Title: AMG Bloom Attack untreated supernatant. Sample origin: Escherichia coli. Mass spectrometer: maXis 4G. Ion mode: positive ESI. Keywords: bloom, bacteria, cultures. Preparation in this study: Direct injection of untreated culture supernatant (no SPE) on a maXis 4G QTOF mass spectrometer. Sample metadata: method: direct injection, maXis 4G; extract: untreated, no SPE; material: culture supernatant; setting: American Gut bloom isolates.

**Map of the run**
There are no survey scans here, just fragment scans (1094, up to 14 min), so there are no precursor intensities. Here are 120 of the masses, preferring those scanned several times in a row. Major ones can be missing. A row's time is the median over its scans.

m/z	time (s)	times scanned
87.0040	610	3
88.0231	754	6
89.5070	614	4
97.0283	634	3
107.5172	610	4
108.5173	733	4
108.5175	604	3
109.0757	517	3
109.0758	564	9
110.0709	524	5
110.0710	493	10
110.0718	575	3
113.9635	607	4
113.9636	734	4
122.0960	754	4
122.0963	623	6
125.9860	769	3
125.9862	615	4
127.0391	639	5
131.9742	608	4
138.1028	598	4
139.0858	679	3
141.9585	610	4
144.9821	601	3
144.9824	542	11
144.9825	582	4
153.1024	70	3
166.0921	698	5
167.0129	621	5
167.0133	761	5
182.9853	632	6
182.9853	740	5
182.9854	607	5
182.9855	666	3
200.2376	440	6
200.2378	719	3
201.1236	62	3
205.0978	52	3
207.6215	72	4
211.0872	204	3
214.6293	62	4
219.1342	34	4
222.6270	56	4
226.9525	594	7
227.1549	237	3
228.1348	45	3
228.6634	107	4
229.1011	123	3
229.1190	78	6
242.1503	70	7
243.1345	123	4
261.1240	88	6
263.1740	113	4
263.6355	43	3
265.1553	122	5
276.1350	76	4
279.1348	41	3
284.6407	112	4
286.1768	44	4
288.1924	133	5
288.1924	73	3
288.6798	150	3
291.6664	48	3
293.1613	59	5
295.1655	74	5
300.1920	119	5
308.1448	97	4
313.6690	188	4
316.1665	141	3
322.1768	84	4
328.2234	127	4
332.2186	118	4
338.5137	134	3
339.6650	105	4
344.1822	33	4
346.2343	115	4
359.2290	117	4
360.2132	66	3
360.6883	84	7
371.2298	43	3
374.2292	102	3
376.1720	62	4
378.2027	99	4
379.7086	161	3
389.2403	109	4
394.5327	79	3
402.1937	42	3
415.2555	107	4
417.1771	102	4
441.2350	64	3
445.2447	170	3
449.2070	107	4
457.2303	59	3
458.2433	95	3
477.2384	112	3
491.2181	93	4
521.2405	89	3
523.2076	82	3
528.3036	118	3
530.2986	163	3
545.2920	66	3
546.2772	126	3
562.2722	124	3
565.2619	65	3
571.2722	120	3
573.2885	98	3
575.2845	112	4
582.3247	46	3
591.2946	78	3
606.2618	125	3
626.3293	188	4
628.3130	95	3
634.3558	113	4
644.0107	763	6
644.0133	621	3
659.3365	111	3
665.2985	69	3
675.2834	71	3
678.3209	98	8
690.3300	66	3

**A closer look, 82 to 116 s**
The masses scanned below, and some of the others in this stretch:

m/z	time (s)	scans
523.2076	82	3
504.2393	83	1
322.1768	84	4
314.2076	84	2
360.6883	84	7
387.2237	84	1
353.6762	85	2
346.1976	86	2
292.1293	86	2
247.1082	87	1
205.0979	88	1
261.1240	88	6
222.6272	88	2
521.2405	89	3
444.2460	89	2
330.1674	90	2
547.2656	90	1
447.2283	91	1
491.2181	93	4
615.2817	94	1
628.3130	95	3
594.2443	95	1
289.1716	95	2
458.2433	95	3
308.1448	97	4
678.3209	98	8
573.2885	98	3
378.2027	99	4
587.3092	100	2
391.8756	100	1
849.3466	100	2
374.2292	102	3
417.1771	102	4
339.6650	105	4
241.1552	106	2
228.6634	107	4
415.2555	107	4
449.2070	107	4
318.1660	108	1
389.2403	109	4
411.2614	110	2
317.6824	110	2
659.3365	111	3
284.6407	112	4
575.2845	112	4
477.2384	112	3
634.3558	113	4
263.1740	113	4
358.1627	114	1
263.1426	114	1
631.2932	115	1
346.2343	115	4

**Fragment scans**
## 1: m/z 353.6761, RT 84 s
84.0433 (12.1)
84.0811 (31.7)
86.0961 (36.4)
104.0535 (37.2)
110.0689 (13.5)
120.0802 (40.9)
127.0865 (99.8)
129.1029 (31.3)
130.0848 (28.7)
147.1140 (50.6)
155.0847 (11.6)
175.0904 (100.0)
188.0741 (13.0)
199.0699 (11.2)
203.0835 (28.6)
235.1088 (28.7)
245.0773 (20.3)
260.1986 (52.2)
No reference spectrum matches. No confident formula. Low-mass fragments fit 129.1029 C6H13N2O+, 120.0802 C8H10N+, 86.0961 C5H12N+, 84.0811 C5H10N+. Often a marker: 120.0802 (phenylalanine immonium), 86.0961 (leucine or isoleucine immonium), 84.0811 (lysine or pipecolate immonium); isomers are possible.

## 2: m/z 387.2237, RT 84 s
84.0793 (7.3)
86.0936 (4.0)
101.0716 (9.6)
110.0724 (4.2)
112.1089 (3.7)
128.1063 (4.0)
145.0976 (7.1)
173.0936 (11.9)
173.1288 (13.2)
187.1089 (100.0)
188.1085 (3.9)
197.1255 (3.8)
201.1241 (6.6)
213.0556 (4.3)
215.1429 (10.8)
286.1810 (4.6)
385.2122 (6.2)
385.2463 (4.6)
Likely formula C17H30N4O6 ([M+H]+, ion C17H31N4O6+).

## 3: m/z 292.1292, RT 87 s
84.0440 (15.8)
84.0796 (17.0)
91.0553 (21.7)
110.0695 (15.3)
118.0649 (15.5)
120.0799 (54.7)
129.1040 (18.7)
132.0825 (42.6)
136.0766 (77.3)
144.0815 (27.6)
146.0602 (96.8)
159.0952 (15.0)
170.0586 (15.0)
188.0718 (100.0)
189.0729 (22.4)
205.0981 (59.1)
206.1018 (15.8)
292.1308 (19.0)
Likely formula C14H17N3O4 ([M+H]+, ion C14H18N3O4+). This scan alone may not settle the call.
Candidates for C14H17N3O4 [M+H]+, with the chance of each: 31% NC(CO)C(=O)NC(Cc1c[nH]c2ccccc12)C(=O)O; 69% other
Peaks: m/z 292.1308 C14H18N3O4+ precursor; m/z 205.0981 C11H13N2O2+ (C3H5NO2 lost); m/z 146.0602 C9H8NO+; m/z 144.0815 C10H10N+; m/z 136.0766 C8H10NO+; m/z 120.0799 C8H10N+; m/z 118.0649 C8H8N+; m/z 84.0440 C4H6NO+

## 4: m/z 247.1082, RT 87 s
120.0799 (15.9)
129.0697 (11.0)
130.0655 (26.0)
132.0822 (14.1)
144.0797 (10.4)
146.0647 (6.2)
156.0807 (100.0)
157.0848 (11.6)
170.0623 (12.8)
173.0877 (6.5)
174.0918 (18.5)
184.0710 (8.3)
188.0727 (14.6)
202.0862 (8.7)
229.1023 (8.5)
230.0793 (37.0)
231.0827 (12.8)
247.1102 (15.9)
Likely formula C13H14N2O3 ([M+H]+, ion C13H15N2O3+). This scan alone may not settle the call.
Candidates for C13H14N2O3 [M+H]+, with the chance of each: 45% O=C(O)C1Cc2c([nH]c3ccccc23)C(CO)N1; 3% O=C(O)C1Cc2c([nH]c3ccccc23)CN1CO; 3% N-Acetyltryptophan, CC(=O)NC(Cc1c[nH]c2ccccc12)C(=O)O; 49% other
Peaks: m/z 247.1102 C13H15N2O3+ precursor; m/z 202.0862 C12H12NO2+ (CH3NO lost); m/z 174.0918 C11H12NO+ (C2H3NO2 lost); m/z 156.0807 C11H10N+ (C2H5NO3 lost); m/z 144.0797 C10H10N+; m/z 130.0655 C9H8N+; m/z 129.0697 C10H9+; m/z 120.0799 C8H10N+

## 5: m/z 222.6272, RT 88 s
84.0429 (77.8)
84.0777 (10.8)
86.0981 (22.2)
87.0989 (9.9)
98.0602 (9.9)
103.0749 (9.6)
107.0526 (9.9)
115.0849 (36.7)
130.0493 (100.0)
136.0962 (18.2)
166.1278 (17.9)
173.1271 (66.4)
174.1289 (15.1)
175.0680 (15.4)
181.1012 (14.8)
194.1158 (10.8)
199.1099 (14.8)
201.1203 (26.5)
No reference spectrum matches. No confident formula.

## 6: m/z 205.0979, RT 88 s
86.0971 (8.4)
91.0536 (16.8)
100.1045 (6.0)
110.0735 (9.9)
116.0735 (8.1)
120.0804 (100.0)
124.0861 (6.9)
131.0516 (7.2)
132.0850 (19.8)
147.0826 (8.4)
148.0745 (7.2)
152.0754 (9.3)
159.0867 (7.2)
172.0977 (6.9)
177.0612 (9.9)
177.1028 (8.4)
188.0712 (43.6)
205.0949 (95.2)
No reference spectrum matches. Ranked ion formulas (unconfirmed): C11H13N2O2+, score 0.98. Top candidate: [M+H]+ of C11H12N2O2. Under C11H13N2O2+: fragments: 188.0712 C11H10NO2+, 177.1028 C10H13N2O+, 120.0804 C8H10N+, 91.0536 C7H7+. Neutral losses: NH3 to 188.0712.

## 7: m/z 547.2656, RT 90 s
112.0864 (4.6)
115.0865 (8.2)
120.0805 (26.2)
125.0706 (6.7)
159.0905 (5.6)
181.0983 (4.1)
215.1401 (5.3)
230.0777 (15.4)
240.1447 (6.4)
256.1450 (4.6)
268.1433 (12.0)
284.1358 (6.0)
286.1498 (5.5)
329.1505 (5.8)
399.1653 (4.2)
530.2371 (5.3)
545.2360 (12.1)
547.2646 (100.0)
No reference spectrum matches. No confident formula. Neutral losses: NH3 to 530.2371. Low-mass fragments fit 120.0805 C8H10N+, 115.0865 C5H11N2O+, 112.0864 C5H10N3+. Often a marker: 120.0805 (phenylalanine immonium); isomers are possible.

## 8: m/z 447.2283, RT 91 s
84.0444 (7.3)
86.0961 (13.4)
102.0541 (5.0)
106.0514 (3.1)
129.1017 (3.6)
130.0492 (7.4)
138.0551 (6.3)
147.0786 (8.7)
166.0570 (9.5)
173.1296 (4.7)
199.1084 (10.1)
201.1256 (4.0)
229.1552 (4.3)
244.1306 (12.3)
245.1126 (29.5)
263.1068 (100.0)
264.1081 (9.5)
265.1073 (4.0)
Tentative composition C19H35N4O6S+.
Peaks: m/z 265.1073 C14H17O5+; m/z 263.1068 C10H19N2O4S+; m/z 245.1126 C10H17N2O5+; m/z 229.1552 C11H21N2O3+; m/z 199.1084 C9H15N2O3+; m/z 138.0551 C7H8NO2+; m/z 130.0492 C5H8NO3+; m/z 102.0541 C4H8NO2+; m/z 86.0961 C5H12N+; m/z 84.0444 C4H6NO+

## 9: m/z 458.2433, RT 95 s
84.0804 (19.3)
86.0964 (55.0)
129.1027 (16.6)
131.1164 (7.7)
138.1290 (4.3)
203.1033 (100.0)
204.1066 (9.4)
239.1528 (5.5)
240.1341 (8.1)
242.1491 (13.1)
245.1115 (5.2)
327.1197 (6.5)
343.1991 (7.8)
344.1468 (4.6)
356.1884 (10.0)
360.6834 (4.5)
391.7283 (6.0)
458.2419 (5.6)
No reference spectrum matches. No confident formula. Low-mass fragments fit 129.1027 C6H13N2O+, 86.0964 C5H12N+, 84.0804 C5H10N+. Often a marker: 86.0964 (leucine or isoleucine immonium), 84.0804 (lysine or pipecolate immonium); isomers are possible.

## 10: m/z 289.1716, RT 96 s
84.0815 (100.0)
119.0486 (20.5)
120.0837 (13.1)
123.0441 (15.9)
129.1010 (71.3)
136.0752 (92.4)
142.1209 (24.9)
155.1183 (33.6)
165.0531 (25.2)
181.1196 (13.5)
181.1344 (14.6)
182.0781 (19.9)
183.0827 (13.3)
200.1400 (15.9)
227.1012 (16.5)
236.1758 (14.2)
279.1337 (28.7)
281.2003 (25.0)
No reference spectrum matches. No confident formula. Low-mass fragments fit 155.1183 C8H15N2O+, 84.0815 C5H10N+. Often a marker: 84.0815 (lysine or pipecolate immonium); isomers are possible.

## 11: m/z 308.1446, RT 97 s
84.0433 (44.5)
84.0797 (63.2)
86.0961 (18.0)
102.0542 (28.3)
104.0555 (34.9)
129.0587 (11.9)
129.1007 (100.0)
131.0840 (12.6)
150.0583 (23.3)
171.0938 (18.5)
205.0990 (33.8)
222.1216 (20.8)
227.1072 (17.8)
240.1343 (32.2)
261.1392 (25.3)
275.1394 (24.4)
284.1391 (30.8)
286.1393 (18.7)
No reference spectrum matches. No confident formula. Low-mass fragments fit 102.0542 C4H8NO2+, 86.0961 C5H12N+, 84.0797 C5H10N+. Often a marker: 86.0961 (leucine or isoleucine immonium), 84.0797 (lysine or pipecolate immonium); isomers are possible.

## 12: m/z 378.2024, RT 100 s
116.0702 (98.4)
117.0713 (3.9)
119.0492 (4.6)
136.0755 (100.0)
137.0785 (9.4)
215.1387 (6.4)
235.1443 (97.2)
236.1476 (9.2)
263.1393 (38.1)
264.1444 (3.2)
Likely Tyr-Val-Pro, CC(C)C(NC(=O)C(N)Cc1ccc(O)cc1)C(=O)N1CCCC1C(=O)O or a close isomer (C19H27N3O5, [M+H]+). Class: Carboxylic acids and derivatives.
Peaks: m/z 263.1393 C14H19N2O3+; m/z 235.1443 C13H19N2O2+; m/z 215.1387 C10H19N2O3+; m/z 136.0755 C8H10NO+; m/z 119.0492 C8H7O+; m/z 116.0702 C5H10NO2+

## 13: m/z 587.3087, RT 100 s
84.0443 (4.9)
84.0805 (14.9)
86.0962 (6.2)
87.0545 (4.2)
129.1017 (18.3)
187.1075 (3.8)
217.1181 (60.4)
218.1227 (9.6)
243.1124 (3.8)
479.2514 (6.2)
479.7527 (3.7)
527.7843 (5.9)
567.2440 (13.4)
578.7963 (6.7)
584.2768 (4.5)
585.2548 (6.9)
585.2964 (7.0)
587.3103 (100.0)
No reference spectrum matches. No confident formula. Low-mass fragments fit 87.0545 C3H7N2O+, 86.0962 C5H12N+, 84.0805 C5H10N+, 84.0443 C4H6NO+. Often a marker: 84.0805 (lysine or pipecolate immonium); isomers are possible.

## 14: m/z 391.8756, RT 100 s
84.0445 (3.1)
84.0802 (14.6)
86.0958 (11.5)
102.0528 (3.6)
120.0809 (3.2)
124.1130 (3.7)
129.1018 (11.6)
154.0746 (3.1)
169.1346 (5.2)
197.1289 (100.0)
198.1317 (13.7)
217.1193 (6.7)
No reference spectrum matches. No confident formula. Low-mass fragments fit 86.0958 C5H12N+, 84.0802 C5H10N+.

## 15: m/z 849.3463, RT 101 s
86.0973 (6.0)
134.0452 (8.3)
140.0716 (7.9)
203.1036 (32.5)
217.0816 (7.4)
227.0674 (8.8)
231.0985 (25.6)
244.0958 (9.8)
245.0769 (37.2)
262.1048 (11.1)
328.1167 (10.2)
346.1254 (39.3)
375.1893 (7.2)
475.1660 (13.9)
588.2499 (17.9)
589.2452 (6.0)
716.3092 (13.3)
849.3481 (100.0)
Likely formula C33H52N8O18 ([M+H]+, ion C33H53N8O18+). Class: Carboxylic acids and derivatives.
Peaks: m/z 849.3481 C33H53N8O18+ precursor; m/z 244.0958 C14H14NO3+; m/z 217.0816 C8H13N2O5+; m/z 86.0973 C5H12N+

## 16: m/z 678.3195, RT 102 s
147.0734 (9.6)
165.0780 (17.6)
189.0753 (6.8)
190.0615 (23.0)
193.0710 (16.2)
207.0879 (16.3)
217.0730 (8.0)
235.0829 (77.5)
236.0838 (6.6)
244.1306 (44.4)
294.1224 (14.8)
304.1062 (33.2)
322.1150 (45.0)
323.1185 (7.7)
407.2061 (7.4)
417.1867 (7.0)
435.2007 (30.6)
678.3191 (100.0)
Likely formula C29H43N9O10 ([M+H]+, ion C29H44N9O10+).
Peaks: m/z 678.3191 C29H44N9O10+ precursor; m/z 235.0829 C10H11N4O3+; m/z 207.0879 C9H11N4O2+; m/z 190.0615 C9H8N3O2+; m/z 189.0753 C8H13O5+

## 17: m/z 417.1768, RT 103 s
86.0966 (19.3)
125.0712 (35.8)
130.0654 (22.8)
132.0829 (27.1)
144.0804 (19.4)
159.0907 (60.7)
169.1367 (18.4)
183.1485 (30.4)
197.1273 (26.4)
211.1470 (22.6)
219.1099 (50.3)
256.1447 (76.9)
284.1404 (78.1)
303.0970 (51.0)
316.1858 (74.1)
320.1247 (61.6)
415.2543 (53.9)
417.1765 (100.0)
Likely O=C(O)CC(NC(=O)C(Cc1c[nH]c2ccccc12)NC(=O)C1CCCN1)C(=O)O or a close isomer (C20H24N4O6, [M+H]+).
Peaks: m/z 417.1765 C20H25N4O6+ precursor; m/z 320.1247 C15H18N3O5+ (C5H7NO lost); m/z 303.0970 C15H15N2O5+; m/z 256.1447 C15H18N3O+; m/z 211.1470 C16H19+; m/z 197.1273 C10H17N2O2+; m/z 183.1485 C10H19N2O+; m/z 159.0907 C10H11N2+; m/z 144.0804 C10H10N+; m/z 130.0654 C9H8N+; m/z 125.0712 C6H9N2O+; m/z 86.0966 C5H12N+

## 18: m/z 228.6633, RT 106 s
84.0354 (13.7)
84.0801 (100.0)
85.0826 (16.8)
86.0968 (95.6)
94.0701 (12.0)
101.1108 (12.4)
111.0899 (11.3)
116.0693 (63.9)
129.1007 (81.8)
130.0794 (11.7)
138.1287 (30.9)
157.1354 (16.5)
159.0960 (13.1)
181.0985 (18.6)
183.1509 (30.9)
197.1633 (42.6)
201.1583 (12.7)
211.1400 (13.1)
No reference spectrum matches. No confident formula.

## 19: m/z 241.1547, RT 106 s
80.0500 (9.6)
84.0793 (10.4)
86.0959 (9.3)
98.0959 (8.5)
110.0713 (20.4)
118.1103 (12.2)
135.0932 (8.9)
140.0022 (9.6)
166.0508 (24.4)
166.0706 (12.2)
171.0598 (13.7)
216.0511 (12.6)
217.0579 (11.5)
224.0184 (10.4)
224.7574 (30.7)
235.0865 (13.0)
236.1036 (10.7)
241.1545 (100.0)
Tentative composition C12H21N2O3+. This scan alone may not settle the call.

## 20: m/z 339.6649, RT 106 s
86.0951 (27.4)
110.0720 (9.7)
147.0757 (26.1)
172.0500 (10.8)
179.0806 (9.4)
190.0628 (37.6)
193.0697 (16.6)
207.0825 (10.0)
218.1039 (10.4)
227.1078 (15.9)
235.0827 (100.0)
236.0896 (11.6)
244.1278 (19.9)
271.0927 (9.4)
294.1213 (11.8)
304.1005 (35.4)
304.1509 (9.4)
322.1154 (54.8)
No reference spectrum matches. No confident formula.

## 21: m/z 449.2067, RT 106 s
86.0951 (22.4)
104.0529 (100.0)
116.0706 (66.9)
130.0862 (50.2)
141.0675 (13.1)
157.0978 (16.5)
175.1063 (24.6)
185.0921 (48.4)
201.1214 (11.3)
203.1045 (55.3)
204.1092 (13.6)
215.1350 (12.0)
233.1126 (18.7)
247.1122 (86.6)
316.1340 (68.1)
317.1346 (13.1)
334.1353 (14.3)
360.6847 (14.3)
Likely CSCCC(NC(=O)C(NC(=O)C(N)C(C)O)C(C)O)C(=O)N1CCCC1C(=O)O or a close isomer (C18H32N4O7S, [M+H]+). Class: Carboxylic acids and derivatives.
Peaks: m/z 334.1353 C17H22N2O3S+•; m/z 247.1122 C10H19N2O3S+; m/z 233.1126 C9H17N2O5+; m/z 203.1045 C11H13N3O+•; m/z 185.0921 C8H13N2O3+; m/z 157.0978 C7H13N2O2+; m/z 130.0862 C6H12NO2+; m/z 116.0706 C5H10NO2+; m/z 104.0529 C4H10NS+

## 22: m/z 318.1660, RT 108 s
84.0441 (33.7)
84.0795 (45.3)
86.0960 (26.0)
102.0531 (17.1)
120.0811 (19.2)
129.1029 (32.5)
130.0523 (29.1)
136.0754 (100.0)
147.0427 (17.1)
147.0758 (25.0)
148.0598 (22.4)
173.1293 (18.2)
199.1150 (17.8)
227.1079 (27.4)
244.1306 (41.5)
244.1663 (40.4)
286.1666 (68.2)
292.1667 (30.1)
Tentative composition C13H24N3O6+. This scan alone may not settle the call.
Peaks: m/z 244.1663 C11H22N3O3+ (C2H2O3 lost); m/z 173.1293 C8H17N2O2+; m/z 148.0598 C5H10NO4+; m/z 147.0758 C5H11N2O3+; m/z 147.0427 C7H5N3O+•; m/z 136.0754 C8H10NO+; m/z 130.0523 C8H6N2+•; m/z 129.1029 C6H13N2O+; m/z 120.0811 C8H10N+; m/z 86.0960 C5H12N+; m/z 84.0441 C4H6NO+

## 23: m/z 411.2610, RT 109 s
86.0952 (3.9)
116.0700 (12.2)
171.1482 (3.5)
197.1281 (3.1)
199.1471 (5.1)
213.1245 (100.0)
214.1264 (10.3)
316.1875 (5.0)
Likely CC(C)C(N)C(=O)NC(C(=O)N1CCCC1C(=O)N1CCCC1C(=O)O)C(C)C or a close isomer (C20H34N4O5, [M+H]+). Class: Polypeptides.
Peaks: m/z 316.1875 C14H26N3O5+ (C6H9N lost); m/z 213.1245 C10H17N2O3+; m/z 199.1471 C15H19+; m/z 116.0700 C5H10NO2+

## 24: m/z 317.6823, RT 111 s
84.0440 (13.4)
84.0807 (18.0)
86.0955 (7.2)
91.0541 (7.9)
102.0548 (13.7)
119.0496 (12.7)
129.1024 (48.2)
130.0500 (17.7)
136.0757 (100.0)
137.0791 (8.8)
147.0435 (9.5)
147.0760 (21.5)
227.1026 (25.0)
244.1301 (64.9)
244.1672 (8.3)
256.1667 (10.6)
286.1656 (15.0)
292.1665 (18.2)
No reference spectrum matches. No confident formula. Low-mass fragments fit 102.0548 C4H8NO2+, 91.0541 C7H7+, 86.0955 C5H12N+, 84.0807 C5H10N+, 84.0440 C4H6NO+. Often a marker: 84.0807 (lysine or pipecolate immonium); isomers are possible.

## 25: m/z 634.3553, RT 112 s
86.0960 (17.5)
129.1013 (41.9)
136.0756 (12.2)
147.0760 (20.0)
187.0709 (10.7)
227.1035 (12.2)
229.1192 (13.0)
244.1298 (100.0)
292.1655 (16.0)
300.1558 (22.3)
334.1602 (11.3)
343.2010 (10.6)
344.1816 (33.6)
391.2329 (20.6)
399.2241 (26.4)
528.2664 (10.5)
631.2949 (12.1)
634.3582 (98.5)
Tentative composition C30H48N7O8+.
Candidates for C30H47N7O8 [M+H]+, with the chance of each: 13% CC(C)C(NC(=O)C(CCCCN)NC(=O)C(N)Cc1ccc(O)cc1)C(=O)N1CCCC1C(=O)NC(CCC(N)=O)C(=O)O (in silico); 87% other
Peaks: m/z 634.3582 C30H48N7O8+ precursor; m/z 528.2664 C26H36N6O6+•; m/z 399.2241 C18H31N4O6+; m/z 343.2010 C20H27N2O3+; m/z 292.1655 C15H22N3O3+; m/z 187.0709 C7H11N2O4+; m/z 147.0760 C5H11N2O3+; m/z 136.0756 C8H10NO+; m/z 129.1013 C6H13N2O+; m/z 86.0960 C5H12N+

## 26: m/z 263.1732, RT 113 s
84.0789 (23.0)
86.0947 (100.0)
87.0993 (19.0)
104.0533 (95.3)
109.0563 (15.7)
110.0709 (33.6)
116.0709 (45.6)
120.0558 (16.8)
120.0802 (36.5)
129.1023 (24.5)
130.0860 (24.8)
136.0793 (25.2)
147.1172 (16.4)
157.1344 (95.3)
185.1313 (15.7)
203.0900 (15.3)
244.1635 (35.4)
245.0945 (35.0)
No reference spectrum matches. No confident formula. Low-mass fragments fit 157.1344 C8H17N2O+, 120.0802 C8H10N+, 116.0709 C5H10NO2+. Often a marker: 120.0802 (phenylalanine immonium); isomers are possible.

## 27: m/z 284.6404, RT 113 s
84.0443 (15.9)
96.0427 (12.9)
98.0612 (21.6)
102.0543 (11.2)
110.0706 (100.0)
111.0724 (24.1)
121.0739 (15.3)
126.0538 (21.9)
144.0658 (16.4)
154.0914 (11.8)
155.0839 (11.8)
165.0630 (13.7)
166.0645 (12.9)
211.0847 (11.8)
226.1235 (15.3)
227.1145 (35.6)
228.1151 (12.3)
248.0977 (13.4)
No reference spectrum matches. No confident formula. Low-mass fragments fit 84.0443 C4H6NO+. Often a marker: 84.0443 (glutamate or glutamine fragment); isomers are possible.

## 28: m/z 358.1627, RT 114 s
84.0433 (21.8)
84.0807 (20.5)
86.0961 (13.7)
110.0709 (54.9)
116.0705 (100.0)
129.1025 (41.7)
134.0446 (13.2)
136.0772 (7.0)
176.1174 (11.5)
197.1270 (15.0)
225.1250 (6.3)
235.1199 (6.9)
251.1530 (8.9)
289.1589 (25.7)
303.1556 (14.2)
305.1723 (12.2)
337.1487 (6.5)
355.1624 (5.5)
Tentative composition C15H24N3O7+. This scan alone may not settle the call.
Peaks: m/z 303.1556 C13H23N2O6+ (C2HNO lost); m/z 197.1270 C10H17N2O2+; m/z 176.1174 C10H14N3+; m/z 134.0446 C4H8NO4+; m/z 129.1025 C6H13N2O+; m/z 116.0705 C5H10NO2+; m/z 110.0709 C5H8N3+; m/z 86.0961 C5H12N+; m/z 84.0807 C5H10N+; m/z 84.0433 C4H6NO+

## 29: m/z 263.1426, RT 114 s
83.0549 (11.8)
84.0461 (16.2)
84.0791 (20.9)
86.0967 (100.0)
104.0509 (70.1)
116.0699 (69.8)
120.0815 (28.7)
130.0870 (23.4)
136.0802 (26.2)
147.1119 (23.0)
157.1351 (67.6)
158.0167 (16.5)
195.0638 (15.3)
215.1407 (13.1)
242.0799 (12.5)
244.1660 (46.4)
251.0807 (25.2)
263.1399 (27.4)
Tentative composition C11H23N2O3S+. The call may need more than this one scan.

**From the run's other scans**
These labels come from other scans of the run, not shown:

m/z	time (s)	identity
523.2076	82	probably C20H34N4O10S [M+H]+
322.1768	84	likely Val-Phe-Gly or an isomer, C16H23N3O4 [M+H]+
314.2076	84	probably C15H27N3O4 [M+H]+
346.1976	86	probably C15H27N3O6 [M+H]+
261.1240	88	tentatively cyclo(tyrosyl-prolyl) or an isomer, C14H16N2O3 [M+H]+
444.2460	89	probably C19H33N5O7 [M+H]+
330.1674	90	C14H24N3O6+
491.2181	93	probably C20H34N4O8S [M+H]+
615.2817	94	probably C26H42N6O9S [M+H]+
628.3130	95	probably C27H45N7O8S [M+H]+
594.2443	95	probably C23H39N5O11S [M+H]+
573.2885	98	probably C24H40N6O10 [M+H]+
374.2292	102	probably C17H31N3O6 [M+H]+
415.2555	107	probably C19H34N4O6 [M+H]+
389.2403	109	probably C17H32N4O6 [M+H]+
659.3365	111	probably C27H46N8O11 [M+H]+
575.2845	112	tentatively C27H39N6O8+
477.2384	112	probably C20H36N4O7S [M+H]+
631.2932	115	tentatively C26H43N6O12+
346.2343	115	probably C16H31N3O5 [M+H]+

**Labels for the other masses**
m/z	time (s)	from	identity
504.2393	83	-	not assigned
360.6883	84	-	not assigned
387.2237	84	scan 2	probably C17H30N4O6 [M+H]+
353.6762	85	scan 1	not assigned
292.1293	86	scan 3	probably C14H17N3O4 [M+H]+
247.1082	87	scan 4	probably C13H14N2O3 [M+H]+
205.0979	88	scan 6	not assigned
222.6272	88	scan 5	not assigned
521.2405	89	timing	probably [2M+H]+ of the molecule that gives 261.1240 (tentatively cyclo(tyrosyl-prolyl) or an isomer)
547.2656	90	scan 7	not assigned
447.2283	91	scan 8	tentatively C19H35N4O6S+
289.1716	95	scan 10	not assigned
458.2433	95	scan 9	not assigned
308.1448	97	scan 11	not assigned
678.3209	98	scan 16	probably C29H43N9O10 [M+H]+
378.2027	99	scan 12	likely Tyr-Val-Pro or an isomer, C19H27N3O5 [M+H]+
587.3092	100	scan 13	not assigned
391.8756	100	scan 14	not assigned
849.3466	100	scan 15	probably C33H52N8O18 [M+H]+
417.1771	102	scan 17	likely O=C(O)CC(NC(=O)C(Cc1c[nH]c2ccccc12)NC(=O)C1CCCN1)C(=O)O or an isomer, C20H24N4O6 [M+H]+
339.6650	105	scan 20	not assigned
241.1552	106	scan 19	tentatively C12H21N2O3+
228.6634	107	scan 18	not assigned
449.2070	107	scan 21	likely CSCCC(NC(=O)C(NC(=O)C(N)C(C)O)C(C)O)C(=O)N1CCCC1C(=O)O or an isomer, C18H32N4O7S [M+H]+
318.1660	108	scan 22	tentatively C13H24N3O6+
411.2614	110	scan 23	likely CC(C)C(N)C(=O)NC(C(=O)N1CCCC1C(=O)N1CCCC1C(=O)O)C(C)C or an isomer, C20H34N4O5 [M+H]+
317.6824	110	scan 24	not assigned
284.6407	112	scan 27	not assigned
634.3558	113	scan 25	tentatively C30H48N7O8+
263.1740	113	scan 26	not assigned
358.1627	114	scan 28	tentatively C15H24N3O7+
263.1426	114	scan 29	tentatively C11H23N2O3S+

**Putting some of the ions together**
- At 88 s, 2 masses probably come from one molecule, tentatively cyclo(tyrosyl-prolyl) or an isomer (C14H16N2O3): 261.1240 [M+H]+ and 521.2405 [2M+H]+.